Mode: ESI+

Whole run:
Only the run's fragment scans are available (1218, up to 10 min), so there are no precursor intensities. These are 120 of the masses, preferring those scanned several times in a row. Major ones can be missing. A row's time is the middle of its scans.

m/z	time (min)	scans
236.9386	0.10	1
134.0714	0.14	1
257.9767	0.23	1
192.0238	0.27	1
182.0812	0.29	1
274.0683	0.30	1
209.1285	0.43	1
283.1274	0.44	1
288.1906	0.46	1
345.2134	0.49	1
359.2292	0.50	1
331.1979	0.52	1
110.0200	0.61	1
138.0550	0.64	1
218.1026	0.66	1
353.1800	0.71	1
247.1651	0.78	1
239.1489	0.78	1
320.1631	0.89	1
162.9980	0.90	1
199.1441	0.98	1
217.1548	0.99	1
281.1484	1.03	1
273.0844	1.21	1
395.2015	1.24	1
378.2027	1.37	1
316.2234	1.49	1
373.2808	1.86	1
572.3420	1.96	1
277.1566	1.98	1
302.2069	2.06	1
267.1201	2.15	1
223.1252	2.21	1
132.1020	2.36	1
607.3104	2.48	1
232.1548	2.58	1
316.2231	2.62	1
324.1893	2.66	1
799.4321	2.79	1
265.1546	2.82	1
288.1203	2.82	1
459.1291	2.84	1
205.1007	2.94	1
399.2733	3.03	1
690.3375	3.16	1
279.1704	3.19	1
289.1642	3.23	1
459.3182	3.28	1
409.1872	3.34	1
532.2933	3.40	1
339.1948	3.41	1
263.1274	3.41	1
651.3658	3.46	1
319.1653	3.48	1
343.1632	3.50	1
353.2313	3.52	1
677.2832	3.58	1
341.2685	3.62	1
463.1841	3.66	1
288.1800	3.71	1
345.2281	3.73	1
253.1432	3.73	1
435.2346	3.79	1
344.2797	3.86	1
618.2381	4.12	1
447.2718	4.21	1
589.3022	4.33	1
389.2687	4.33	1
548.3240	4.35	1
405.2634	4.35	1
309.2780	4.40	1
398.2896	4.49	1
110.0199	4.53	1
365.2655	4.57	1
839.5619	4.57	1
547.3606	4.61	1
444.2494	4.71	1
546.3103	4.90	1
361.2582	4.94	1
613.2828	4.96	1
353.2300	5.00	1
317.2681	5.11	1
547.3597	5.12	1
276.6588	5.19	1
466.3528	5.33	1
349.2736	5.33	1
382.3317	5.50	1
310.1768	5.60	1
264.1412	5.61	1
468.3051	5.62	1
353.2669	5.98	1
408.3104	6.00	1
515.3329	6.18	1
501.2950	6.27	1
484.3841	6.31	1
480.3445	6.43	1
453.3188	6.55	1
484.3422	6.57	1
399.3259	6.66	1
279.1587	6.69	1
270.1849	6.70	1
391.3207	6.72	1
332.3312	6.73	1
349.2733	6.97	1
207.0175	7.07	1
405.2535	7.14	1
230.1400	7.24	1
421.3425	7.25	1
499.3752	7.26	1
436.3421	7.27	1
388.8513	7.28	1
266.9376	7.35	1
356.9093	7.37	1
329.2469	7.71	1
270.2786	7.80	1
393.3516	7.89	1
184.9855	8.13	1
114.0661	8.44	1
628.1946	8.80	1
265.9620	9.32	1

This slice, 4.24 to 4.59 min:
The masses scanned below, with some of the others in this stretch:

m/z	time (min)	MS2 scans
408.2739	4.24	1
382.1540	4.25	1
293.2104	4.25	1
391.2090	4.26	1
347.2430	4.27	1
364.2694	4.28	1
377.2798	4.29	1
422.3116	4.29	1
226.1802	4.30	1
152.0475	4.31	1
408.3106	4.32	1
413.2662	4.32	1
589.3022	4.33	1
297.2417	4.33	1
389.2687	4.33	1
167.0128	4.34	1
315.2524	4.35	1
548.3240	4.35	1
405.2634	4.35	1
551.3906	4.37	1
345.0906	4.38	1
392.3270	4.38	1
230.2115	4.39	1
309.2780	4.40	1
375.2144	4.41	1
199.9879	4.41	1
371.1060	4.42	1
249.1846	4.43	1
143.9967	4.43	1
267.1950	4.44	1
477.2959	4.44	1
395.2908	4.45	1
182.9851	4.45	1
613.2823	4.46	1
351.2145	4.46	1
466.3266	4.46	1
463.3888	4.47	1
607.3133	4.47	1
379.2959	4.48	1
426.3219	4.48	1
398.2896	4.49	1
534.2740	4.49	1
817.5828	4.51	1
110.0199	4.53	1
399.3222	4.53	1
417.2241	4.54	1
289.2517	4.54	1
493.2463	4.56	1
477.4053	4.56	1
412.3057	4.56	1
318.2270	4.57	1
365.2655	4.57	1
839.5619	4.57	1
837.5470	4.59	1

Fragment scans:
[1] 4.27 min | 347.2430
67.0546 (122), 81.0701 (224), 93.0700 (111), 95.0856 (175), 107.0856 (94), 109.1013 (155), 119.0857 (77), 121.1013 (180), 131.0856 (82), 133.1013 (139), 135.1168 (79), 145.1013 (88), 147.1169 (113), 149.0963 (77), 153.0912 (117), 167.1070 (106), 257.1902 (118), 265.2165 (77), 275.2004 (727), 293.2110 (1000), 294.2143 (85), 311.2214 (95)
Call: Ion C18H35O6+, likely [M+H]+ of C18H34O6; structure open. Estimated probability 1.00. Class: Fatty Acyls.
Annotated peaks: 311.2214 = C18H31O4+ (2 H2O lost); 293.2110 = C18H29O3+ (3 H2O lost); 275.2004 = C18H27O2+; 265.2165 = C17H29O2+; 257.1902 = C18H25O+; 167.1070 = C10H15O2+; 153.0912 = C9H13O2+; 149.0963 = C10H13O+; 147.1169 = C11H15+; 145.1013 = C11H13+; 135.1168 = C10H15+; 133.1013 = C10H13+; 131.0856 = C10H11+; 121.1013 = C9H13+; 119.0857 = C9H11+; 109.1013 = C8H13+; 107.0856 = C8H11+; 95.0856 = C7H11+; 93.0700 = C7H9+; 81.0701 = C6H9+; 67.0546 = C5H7+

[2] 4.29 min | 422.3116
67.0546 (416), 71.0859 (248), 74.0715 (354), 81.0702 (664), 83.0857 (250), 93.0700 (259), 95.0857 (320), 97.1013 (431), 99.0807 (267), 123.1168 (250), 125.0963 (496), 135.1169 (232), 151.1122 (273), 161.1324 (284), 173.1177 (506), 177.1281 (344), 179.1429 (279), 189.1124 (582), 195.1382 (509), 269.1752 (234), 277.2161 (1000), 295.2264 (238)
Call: Probably MG 18:1;O3, C21H40O7, as [M+NH4]+. Estimated probability 0.84.
Annotated peaks: 295.2264 = C18H31O3+; 277.2161 = C18H29O2+; 195.1382 = C12H19O2+; 189.1124 = C9H17O4+; 179.1429 = C12H19O+; 177.1281 = C12H17O+; 173.1177 = C9H17O3+; 161.1324 = C12H17+; 151.1122 = C10H15O+; 135.1169 = C10H15+; 125.0963 = C8H13O+; 123.1168 = C9H15+; 99.0807 = C6H11O+; 97.1013 = C7H13+; 95.0857 = C7H11+; 93.0700 = C7H9+; 83.0857 = C6H11+; 81.0702 = C6H9+; 71.0859 = C5H11+; 67.0546 = C5H7+

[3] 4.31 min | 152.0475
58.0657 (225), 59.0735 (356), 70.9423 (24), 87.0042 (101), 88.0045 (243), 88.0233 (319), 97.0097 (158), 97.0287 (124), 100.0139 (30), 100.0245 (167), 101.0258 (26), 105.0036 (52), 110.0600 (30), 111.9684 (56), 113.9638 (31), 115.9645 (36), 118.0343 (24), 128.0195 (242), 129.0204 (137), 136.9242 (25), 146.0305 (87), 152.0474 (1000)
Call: Ion formula probably C6H11KNO+. Another ion of the same compound would help confirm this.

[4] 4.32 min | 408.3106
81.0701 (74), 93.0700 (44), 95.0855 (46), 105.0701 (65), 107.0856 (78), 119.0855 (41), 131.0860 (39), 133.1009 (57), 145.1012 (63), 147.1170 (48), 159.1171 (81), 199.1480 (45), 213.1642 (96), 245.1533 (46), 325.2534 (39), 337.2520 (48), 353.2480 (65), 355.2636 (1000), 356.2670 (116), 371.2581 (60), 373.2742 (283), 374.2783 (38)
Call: [M+NH4]+ of C24H38O4; a weak lead is 7alpha-hydroxy-3-oxo-5beta-cholan-24-oate, CC(CCC(=O)O)C1CCC2C3C(O)CC4CC(=O)CCC4(C)C3CCC12C or something close to it. Estimated probability 0.68. Class: Steroids and steroid derivatives.
Annotated peaks: 373.2742 = C24H37O3+ (H2O + NH3 lost); 355.2636 = C24H35O2+ (2 H2O + NH3 lost); 337.2520 = C24H33O+; 213.1642 = C16H21+; 199.1480 = C15H19+; 159.1171 = C12H15+; 147.1170 = C11H15+; 145.1012 = C11H13+; 133.1009 = C10H13+; 119.0855 = C9H11+; 107.0856 = C8H11+; 105.0701 = C8H9+; 95.0855 = C7H11+; 93.0700 = C7H9+; 81.0701 = C6H9+

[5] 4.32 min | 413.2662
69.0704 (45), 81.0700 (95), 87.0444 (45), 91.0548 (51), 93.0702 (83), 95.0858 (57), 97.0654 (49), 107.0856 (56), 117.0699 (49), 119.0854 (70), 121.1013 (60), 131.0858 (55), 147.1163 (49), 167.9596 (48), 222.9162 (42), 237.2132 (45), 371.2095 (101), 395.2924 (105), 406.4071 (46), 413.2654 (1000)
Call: Elutes with scan 4, and the two masses fit one molecule, C24H38O4, as [M+NH4]+ there and [M+Na]+ here. That would make the ion C24H38NaO4+.
Possible structures for C24H38O4 [M+Na]+ (probability): Apocholic acid, CC(CCC(=O)O)C1CCC2=C3CCC4CC(O)CCC4(C)C3CC(O)C21C, p=0.35; 3a,7k-chenodeoxy-cholic-acid, CC(CCC(=O)O)C1CCC2C3C(=O)CC4CC(O)CCC4(C)C3CCC12C, p=0.12; not listed, p=0.53
Annotated peaks: 413.2654 = C24H38NaO4+ precursor; 147.1163 = C11H15+; 131.0858 = C10H11+; 121.1013 = C9H13+; 119.0854 = C9H11+; 117.0699 = C9H9+; 107.0856 = C8H11+; 97.0654 = C6H9O+; 95.0858 = C7H11+; 93.0702 = C7H9+; 91.0548 = C7H7+; 87.0444 = C4H7O2+; 81.0700 = C6H9+; 69.0704 = C5H9+

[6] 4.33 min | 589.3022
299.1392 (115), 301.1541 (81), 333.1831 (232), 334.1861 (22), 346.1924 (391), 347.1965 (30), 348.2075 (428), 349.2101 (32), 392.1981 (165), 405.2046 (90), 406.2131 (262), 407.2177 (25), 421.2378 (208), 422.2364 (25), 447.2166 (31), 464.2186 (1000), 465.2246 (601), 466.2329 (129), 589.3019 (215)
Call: Ion C33H41N4O6+, likely [M+H]+ of C33H40N4O6; structure open. Estimated probability 0.86. Class: Tetrapyrroles and derivatives.
Possible structures for C33H40N4O6 [M+H]+ (probability): CC=C1C(=CC2=NC(=Cc3[nH]c(CC4NC(=O)C(CC)=C4C)c(C)c3CCC(=O)O)C(CCC(=O)O)=C2C)NC(=O)C1C (in silico), p=0.13; not listed, p=0.87
Annotated peaks: 589.3019 = C33H41N4O6+ precursor; 466.2329 = C26H32N3O5+; 465.2246 = C26H31N3O5+•; 464.2186 = C26H30N3O5+; 406.2131 = C24H28N3O3+; 392.1981 = C23H26N3O3+; 348.2075 = C22H26N3O+; 346.1924 = C22H24N3O+; 333.1831 = C21H23N3O+•; 301.1541 = C17H21N2O3+; 299.1392 = C17H19N2O3+

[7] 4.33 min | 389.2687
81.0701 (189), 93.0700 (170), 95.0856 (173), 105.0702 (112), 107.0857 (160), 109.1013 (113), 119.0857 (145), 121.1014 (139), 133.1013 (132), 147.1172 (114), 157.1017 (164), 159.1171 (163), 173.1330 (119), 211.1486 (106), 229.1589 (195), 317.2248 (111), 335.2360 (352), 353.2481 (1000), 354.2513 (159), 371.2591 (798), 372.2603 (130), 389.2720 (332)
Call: Ion C24H37O4+, likely [M+H-2H2O]+ of C24H40O6; structure open. Estimated probability 0.81. Class: Steroids and steroid derivatives.
Possible structures (probability): 3beta,7alpha,12alpha-Trihydroxychol-5-en-24-oic Acid, CC(CCC(=O)O)C1CCC2C3C(O)C=C4CC(O)CCC4(C)C3CC(O)C12C as [M+H-H2O]+, p=0.11; CC(CCC(=O)O)C1CCC2C3C(O)C(O)C4CC(O)CCC4(C)C3CC(O)C12C as [M+H-2H2O]+, p=0.05; CC(CCC(=O)O)C1CCC2C3C(=O)C(O)C4CC(O)CCC4(C)C3CCC12C as [M+H-H2O]+, p=0.04; not listed, p=0.80
Annotated peaks: 389.2720 = C24H37O4+ precursor; 371.2591 = C24H35O3+ (H2O lost); 353.2481 = C24H33O2+ (2 H2O lost); 335.2360 = C24H31O+ (3 H2O lost); 229.1589 = C16H21O+; 211.1486 = C16H19+; 173.1330 = C13H17+; 159.1171 = C12H15+; 157.1017 = C12H13+; 147.1172 = C11H15+; 133.1013 = C10H13+; 121.1014 = C9H13+; 119.0857 = C9H11+; 109.1013 = C8H13+; 107.0857 = C8H11+; 105.0702 = C8H9+; 95.0856 = C7H11+; 93.0700 = C7H9+; 81.0701 = C6H9+

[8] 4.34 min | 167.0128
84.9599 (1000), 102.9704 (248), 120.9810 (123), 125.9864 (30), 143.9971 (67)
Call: Likely inorganic or metal-containing ion. Estimated probability 0.80.

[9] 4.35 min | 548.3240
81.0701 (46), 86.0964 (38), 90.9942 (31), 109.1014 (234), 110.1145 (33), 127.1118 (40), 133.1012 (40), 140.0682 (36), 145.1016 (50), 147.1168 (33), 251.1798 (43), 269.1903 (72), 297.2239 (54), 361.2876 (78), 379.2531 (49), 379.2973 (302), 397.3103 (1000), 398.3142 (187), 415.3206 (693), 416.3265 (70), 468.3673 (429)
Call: Ion formula probably C27H50NO8S+.

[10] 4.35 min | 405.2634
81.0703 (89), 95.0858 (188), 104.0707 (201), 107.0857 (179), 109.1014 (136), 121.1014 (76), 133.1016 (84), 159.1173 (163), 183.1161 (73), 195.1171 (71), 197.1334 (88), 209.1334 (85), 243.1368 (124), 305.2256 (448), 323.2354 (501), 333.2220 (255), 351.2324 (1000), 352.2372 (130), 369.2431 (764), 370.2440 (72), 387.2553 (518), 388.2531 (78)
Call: Ion C24H37O5+, likely [M+H]+ of C24H36O5; structure open. Estimated probability 0.83. Class: Steroids and steroid derivatives.
Possible structures for C24H36O5 [M+H]+ (probability): 12alpha-hydroxy-3,7-diketocholanic acid, CC(CCC(=O)O)C1CCC2C3C(=O)CC4CC(=O)CCC4(C)C3CC(O)C12C, p=0.15; 3alpha,12alpha-Dihydroxy-6-oxo-5beta-chol-7-en-24-oic Acid, CC(CCC(=O)O)C1CCC2C3=CC(=O)C4CC(O)CCC4(C)C3CC(O)C21C, p=0.09; 6,7-diketolithocholic acid, CC(CCC(=O)O)C1CCC2C3C(=O)C(=O)C4CC(O)CCC4(C)C3CCC12C, p=0.04; 3alpha-Hydroxy-1,7-dioxo-5beta-cholan-24-oic Acid, CC(CCC(=O)O)C1CCC2C3C(=O)CC4CC(O)CC(=O)C4(C)C3CCC12C, p=0.04; 2beta,3beta-Dihydroxy-6-oxo-5alpha-chol-7-en-24-oic acid, CC(CCC(=O)O)C1CCC2C3=CC(=O)C4CC(O)C(O)CC4(C)C3CCC21C, p=0.03; not listed, p=0.65
Annotated peaks: 369.2431 = C24H33O3+ (2 H2O lost); 351.2324 = C24H31O2+ (3 H2O lost); 333.2220 = C24H29O+; 305.2256 = C23H29+; 209.1334 = C16H17+; 197.1334 = C15H17+; 195.1171 = C15H15+; 183.1161 = C14H15+; 159.1173 = C12H15+; 133.1016 = C10H13+; 121.1014 = C9H13+; 109.1014 = C8H13+; 107.0857 = C8H11+; 95.0858 = C7H11+; 81.0703 = C6H9+

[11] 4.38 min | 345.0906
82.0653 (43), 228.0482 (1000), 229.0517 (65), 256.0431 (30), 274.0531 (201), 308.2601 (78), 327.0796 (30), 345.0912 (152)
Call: Ion C17H17N2O4S+, likely [M+H]+ of C17H16N2O4S; structure open. This scan alone may not settle the call. Estimated probability 0.75.
Annotated peaks: 345.0912 = C17H17N2O4S+ precursor; 274.0531 = C14H12NO3S+ (C3H5NO lost); 228.0482 = C13H10NOS+; 82.0653 = C5H8N+

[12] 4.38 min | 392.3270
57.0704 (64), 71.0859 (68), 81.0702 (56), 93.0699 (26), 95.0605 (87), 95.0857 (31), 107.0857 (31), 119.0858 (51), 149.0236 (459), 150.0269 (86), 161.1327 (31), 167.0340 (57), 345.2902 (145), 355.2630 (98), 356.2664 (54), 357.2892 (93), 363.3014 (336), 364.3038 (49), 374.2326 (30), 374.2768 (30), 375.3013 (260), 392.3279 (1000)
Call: Ion formula probably C23H42N3O2+. Estimated probability 0.54.
Annotated peaks: 392.3279 = C23H42N3O2+ precursor; 375.3013 = C23H39N2O2+ (NH3 lost); 363.3014 = C22H39N2O2+ (CH3N lost); 357.2892 = C23H37N2O+ (H2O + NH3 lost); 345.2902 = C22H37N2O+ (CH5NO lost); 161.1327 = C12H17+; 119.0858 = C9H11+; 107.0857 = C8H11+; 95.0857 = C7H11+; 95.0605 = C5H7N2+; 93.0699 = C7H9+; 81.0702 = C6H9+; 71.0859 = C5H11+; 57.0704 = C4H9+

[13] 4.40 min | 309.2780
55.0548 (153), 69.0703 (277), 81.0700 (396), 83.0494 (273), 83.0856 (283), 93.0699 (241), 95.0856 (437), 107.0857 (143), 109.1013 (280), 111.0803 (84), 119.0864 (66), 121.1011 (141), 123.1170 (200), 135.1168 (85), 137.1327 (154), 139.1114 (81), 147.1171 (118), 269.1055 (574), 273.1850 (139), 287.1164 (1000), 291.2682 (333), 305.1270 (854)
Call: Ion C20H37O2+, likely [M+H]+ of C20H36O2; structure open. Estimated probability 0.77.
Annotated peaks: 291.2682 = C20H35O+ (H2O lost); 147.1171 = C11H15+; 139.1114 = C9H15O+; 137.1327 = C10H17+; 135.1168 = C10H15+; 123.1170 = C9H15+; 121.1011 = C9H13+; 119.0864 = C9H11+; 111.0803 = C7H11O+; 109.1013 = C8H13+; 107.0857 = C8H11+; 95.0856 = C7H11+; 93.0699 = C7H9+; 83.0856 = C6H11+; 83.0494 = C5H7O+; 81.0700 = C6H9+; 69.0703 = C5H9+; 55.0548 = C4H7+

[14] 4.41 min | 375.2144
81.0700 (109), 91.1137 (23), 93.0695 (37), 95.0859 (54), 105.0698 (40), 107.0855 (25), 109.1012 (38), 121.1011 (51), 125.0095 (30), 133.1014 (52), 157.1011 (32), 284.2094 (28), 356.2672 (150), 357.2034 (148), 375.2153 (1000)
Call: Ion C20H32NaO5+, likely [M+Na]+ of C20H32O5; structure open. Estimated probability 0.94.
Annotated peaks: 375.2153 = C20H32NaO5+ precursor; 357.2034 = C20H30NaO4+ (H2O lost); 157.1011 = C12H13+; 133.1014 = C10H13+; 121.1011 = C9H13+; 109.1012 = C8H13+; 107.0855 = C8H11+; 105.0698 = C8H9+; 95.0859 = C7H11+; 93.0695 = C7H9+; 81.0700 = C6H9+

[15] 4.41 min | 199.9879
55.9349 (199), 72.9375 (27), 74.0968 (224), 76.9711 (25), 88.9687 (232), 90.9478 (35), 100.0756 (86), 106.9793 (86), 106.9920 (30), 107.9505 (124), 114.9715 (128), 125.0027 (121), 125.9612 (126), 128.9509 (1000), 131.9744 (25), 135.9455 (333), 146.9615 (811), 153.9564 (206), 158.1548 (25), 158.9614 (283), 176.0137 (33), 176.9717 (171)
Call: Likely inorganic or metal-containing ion. Estimated probability 0.80.

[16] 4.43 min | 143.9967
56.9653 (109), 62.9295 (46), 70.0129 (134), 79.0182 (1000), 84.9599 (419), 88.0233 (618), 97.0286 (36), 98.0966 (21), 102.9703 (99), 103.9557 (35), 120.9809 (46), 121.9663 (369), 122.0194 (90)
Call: Likely inorganic or metal-containing ion. This scan alone may not settle the call. Estimated probability 0.78.

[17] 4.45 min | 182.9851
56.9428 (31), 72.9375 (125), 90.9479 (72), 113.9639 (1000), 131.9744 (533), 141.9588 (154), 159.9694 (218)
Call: Likely inorganic or metal-containing ion. Estimated probability 0.80.

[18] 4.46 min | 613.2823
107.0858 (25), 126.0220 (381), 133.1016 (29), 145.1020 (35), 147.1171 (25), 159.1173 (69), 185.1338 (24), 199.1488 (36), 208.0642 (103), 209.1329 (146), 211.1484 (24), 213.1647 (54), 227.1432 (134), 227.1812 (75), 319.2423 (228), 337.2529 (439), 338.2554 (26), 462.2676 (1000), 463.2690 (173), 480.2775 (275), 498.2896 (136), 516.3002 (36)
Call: The ion is C26H49N2O10S2+. Estimated probability 0.99. Class: Steroids and steroid derivatives.
Annotated peaks: 227.1432 = C16H19O+; 213.1647 = C16H21+; 208.0642 = C7H14NO4S+; 159.1173 = C12H15+; 126.0220 = C2H8NO3S+

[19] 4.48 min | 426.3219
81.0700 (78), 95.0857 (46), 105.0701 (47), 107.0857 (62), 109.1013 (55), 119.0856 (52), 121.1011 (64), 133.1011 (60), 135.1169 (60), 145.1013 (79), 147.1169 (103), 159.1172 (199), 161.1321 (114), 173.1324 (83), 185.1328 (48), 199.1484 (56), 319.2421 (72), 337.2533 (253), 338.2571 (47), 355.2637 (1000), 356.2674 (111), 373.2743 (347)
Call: [M+NH4]+ of C24H40O5, probably Muricholic acid, CC(CCC(=O)O)C1CCC2C3C(O)C(O)C4CC(O)CCC4(C)C3CCC12C. Estimated probability 0.73. Class: Steroids and steroid derivatives.
Possible structures for C24H40O5 [M+NH4]+ (probability): Muricholic acid, CC(CCC(=O)O)C1CCC2C3C(O)C(O)C4CC(O)CCC4(C)C3CCC12C, p=0.73; CC(CCC(=O)O)C1CCC2C3C(O)CC4CC(O)CCC4(C)C3C(O)CC12C, p=0.05; not listed, p=0.22
Annotated peaks: 373.2743 = C24H37O3+ (2 H2O + NH3 lost); 355.2637 = C24H35O2+; 337.2533 = C24H33O+; 199.1484 = C15H19+; 185.1328 = C14H17+; 173.1324 = C13H17+; 161.1321 = C12H17+; 159.1172 = C12H15+; 147.1169 = C11H15+; 145.1013 = C11H13+; 135.1169 = C10H15+; 133.1011 = C10H13+; 121.1011 = C9H13+; 119.0856 = C9H11+; 109.1013 = C8H13+; 107.0857 = C8H11+; 105.0701 = C8H9+; 95.0857 = C7H11+; 81.0700 = C6H9+

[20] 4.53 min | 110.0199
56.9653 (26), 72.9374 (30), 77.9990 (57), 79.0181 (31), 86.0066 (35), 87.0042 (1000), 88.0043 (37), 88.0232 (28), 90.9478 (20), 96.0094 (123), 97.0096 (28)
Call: Likely inorganic or metal-containing ion. This scan alone may not settle the call. Estimated probability 0.90.

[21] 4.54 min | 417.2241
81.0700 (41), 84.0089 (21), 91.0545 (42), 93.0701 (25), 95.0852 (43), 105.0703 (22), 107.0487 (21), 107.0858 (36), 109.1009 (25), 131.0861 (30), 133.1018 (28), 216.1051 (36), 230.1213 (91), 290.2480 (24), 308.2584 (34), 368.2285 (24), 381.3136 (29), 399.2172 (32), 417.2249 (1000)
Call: Ion formula probably C22H34NaO6+. Estimated probability 0.65.
Possible structures for C22H34O6 [M+Na]+ (probability): CCC1C(O)=C2CCCC3(C)CC(C)C(O3)C(O)CC(C)C(=O)CC1OC2=O, p=0.07; Mangromicin C, CCCC1C(O)=C2CCC3(C)CC(C)C(O)C(CC(C)C(=O)CC1OC2=O)O3, p=0.03; CCCC1C(O)=C2CCC3(C)CC(C)CC(O3)C(O)C(C)C(=O)CC1OC2=O, p=0.03; not listed, p=0.87
Annotated peaks: 417.2249 = C22H34NaO6+ precursor; 133.1018 = C10H13+; 131.0861 = C10H11+; 109.1009 = C8H13+; 107.0858 = C8H11+; 107.0487 = C7H7O+; 105.0703 = C8H9+; 95.0852 = C7H11+; 93.0701 = C7H9+; 91.0545 = C7H7+; 81.0700 = C6H9+

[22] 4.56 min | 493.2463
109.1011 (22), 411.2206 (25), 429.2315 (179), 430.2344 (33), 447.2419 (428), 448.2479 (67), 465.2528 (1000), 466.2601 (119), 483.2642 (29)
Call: Ranked ion formulas (unconfirmed): C23H41O9S+ 0.25; C25H38N2O6P+ 0.15. Mass differences fit CO to 465.2528, CH2O2 to 447.2419, CH2O2 + H2O to 429.2315.

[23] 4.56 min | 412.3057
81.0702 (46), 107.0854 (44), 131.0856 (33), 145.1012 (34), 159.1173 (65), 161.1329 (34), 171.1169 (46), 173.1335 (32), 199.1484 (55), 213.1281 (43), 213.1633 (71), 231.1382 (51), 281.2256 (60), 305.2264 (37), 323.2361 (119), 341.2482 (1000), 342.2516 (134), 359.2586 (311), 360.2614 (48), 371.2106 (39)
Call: [M+NH4]+ of C23H38O5; best candidate, uncertain: Norcholic acid, CC(CC(=O)O)C1CCC2C3C(O)CC4CC(O)CCC4(C)C3CC(O)C12C. Estimated probability 0.53. Class: Steroids and steroid derivatives.
Possible structures for C23H38O5 [M+NH4]+ (probability): Norcholic acid, CC(CC(=O)O)C1CCC2C3C(O)CC4CC(O)CCC4(C)C3CC(O)C12C, p=0.53; CC(CCC(=O)O)C1CCC2C1C(O)CC1C2C(O)CC2CC(O)CCC21C, p=0.08; CC(CCC(=O)O)C1CCC2C3C(O)CC4CC(O)CCC4C3CC(O)C12C, p=0.05; Noravicholic acid, CC(CC(=O)O)C1C(O)CC2C3C(O)CC4CC(O)CCC4(C)C3CCC21C, p=0.04; CC(CCC(=O)O)C1C(O)CC2C1CCC1C2C(O)CC2CC(O)CCC21C, p=0.04; not listed, p=0.26
Annotated peaks: 359.2586 = C23H35O3+ (2 H2O + NH3 lost); 341.2482 = C23H33O2+; 323.2361 = C23H31O+; 281.2256 = C21H29+; 213.1633 = C16H21+; 213.1281 = C15H17O+; 199.1484 = C15H19+; 171.1169 = C13H15+; 159.1173 = C12H15+; 107.0854 = C8H11+; 81.0702 = C6H9+

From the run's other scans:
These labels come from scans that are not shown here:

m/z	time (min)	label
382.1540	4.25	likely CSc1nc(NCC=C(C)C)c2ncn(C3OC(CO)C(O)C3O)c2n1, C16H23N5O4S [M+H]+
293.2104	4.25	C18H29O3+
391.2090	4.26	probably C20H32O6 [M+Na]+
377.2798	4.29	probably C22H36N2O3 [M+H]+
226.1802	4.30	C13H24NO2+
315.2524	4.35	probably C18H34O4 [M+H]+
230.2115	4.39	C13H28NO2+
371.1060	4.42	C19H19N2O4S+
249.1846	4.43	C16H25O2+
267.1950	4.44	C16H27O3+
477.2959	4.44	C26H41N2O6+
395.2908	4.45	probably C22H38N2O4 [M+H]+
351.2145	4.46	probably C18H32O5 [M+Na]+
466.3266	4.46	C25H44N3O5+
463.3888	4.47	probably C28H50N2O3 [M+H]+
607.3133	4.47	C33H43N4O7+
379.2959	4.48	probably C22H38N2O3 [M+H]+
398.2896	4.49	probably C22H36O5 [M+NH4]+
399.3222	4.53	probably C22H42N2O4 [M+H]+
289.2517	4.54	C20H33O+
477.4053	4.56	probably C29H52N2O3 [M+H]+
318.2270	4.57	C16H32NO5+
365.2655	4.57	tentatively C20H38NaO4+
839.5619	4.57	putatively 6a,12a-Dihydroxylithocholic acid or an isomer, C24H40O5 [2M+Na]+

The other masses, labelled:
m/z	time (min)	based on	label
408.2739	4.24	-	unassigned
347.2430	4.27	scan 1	probably C18H34O6 [M+H]+
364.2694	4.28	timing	probably [M+NH4]+ of the molecule that gives 347.2430 (C18H34O6)
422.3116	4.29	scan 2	likely MG 18:1;O3, C21H40O7 [M+NH4]+
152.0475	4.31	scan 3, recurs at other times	tentatively C6H11KNO+ (perhaps background, or a peak's tail)
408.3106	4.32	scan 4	tentatively 7alpha-hydroxy-3-oxo-5beta-cholan-24-oate or an isomer, C24H38O4 [M+NH4]+
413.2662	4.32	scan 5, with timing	probably [M+Na]+ of the molecule that gives 408.3106 (tentatively 7alpha-hydroxy-3-oxo-5beta-cholan-24-oate or an isomer)
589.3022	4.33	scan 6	probably C33H40N4O6 [M+H]+
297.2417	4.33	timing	probably [M+H-H2O]+ of the molecule that gives 315.2524 (C18H34O4)
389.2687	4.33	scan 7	probably C24H40O6 [M+H-2H2O]+
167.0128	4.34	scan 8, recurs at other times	probably an inorganic or metal-containing ion (perhaps background, or a peak's tail)
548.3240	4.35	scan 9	tentatively C27H50NO8S+
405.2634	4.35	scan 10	probably C24H36O5 [M+H]+
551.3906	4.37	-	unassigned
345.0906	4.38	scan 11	probably C17H16N2O4S [M+H]+
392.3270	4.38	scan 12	tentatively C23H42N3O2+
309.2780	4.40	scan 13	probably C20H36O2 [M+H]+
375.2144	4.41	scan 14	probably C20H32O5 [M+Na]+
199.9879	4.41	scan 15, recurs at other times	probably an inorganic or metal-containing ion (perhaps background, or a peak's tail)
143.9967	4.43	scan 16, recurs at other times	probably an inorganic or metal-containing ion (perhaps background, or a peak's tail)
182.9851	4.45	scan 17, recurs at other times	probably an inorganic or metal-containing ion (perhaps background, or a peak's tail)
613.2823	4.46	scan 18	C26H49N2O10S2+
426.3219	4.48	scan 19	likely Muricholic acid, C24H40O5 [M+NH4]+
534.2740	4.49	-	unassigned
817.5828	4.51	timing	probably [2M+H]+ of the molecule that gives 426.3219 (likely Muricholic acid)
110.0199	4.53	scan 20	probably an inorganic or metal-containing ion
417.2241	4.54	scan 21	tentatively C22H34NaO6+
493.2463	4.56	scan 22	unassigned
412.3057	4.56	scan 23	tentatively Norcholic acid, C23H38O5 [M+NH4]+
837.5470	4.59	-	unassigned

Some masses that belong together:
- At 4.27 min, 2 masses probably come from one molecule, C18H34O6: 347.2430 [M+H]+ and 364.2694 [M+NH4]+.
- At 4.32 min, 2 masses probably come from one molecule, tentatively 7alpha-hydroxy-3-oxo-5beta-cholan-24-oate or an isomer (C24H38O4): 408.3106 [M+NH4]+ and 413.2662 [M+Na]+.
- At 4.35 min, 2 masses probably come from one molecule, C18H34O4: 315.2524 [M+H]+ and 297.2417 [M+H-H2O]+.
- At 4.48 min, 2 masses probably come from one molecule, likely Muricholic acid (C24H40O5): 426.3219 [M+NH4]+ and 817.5828 [2M+H]+.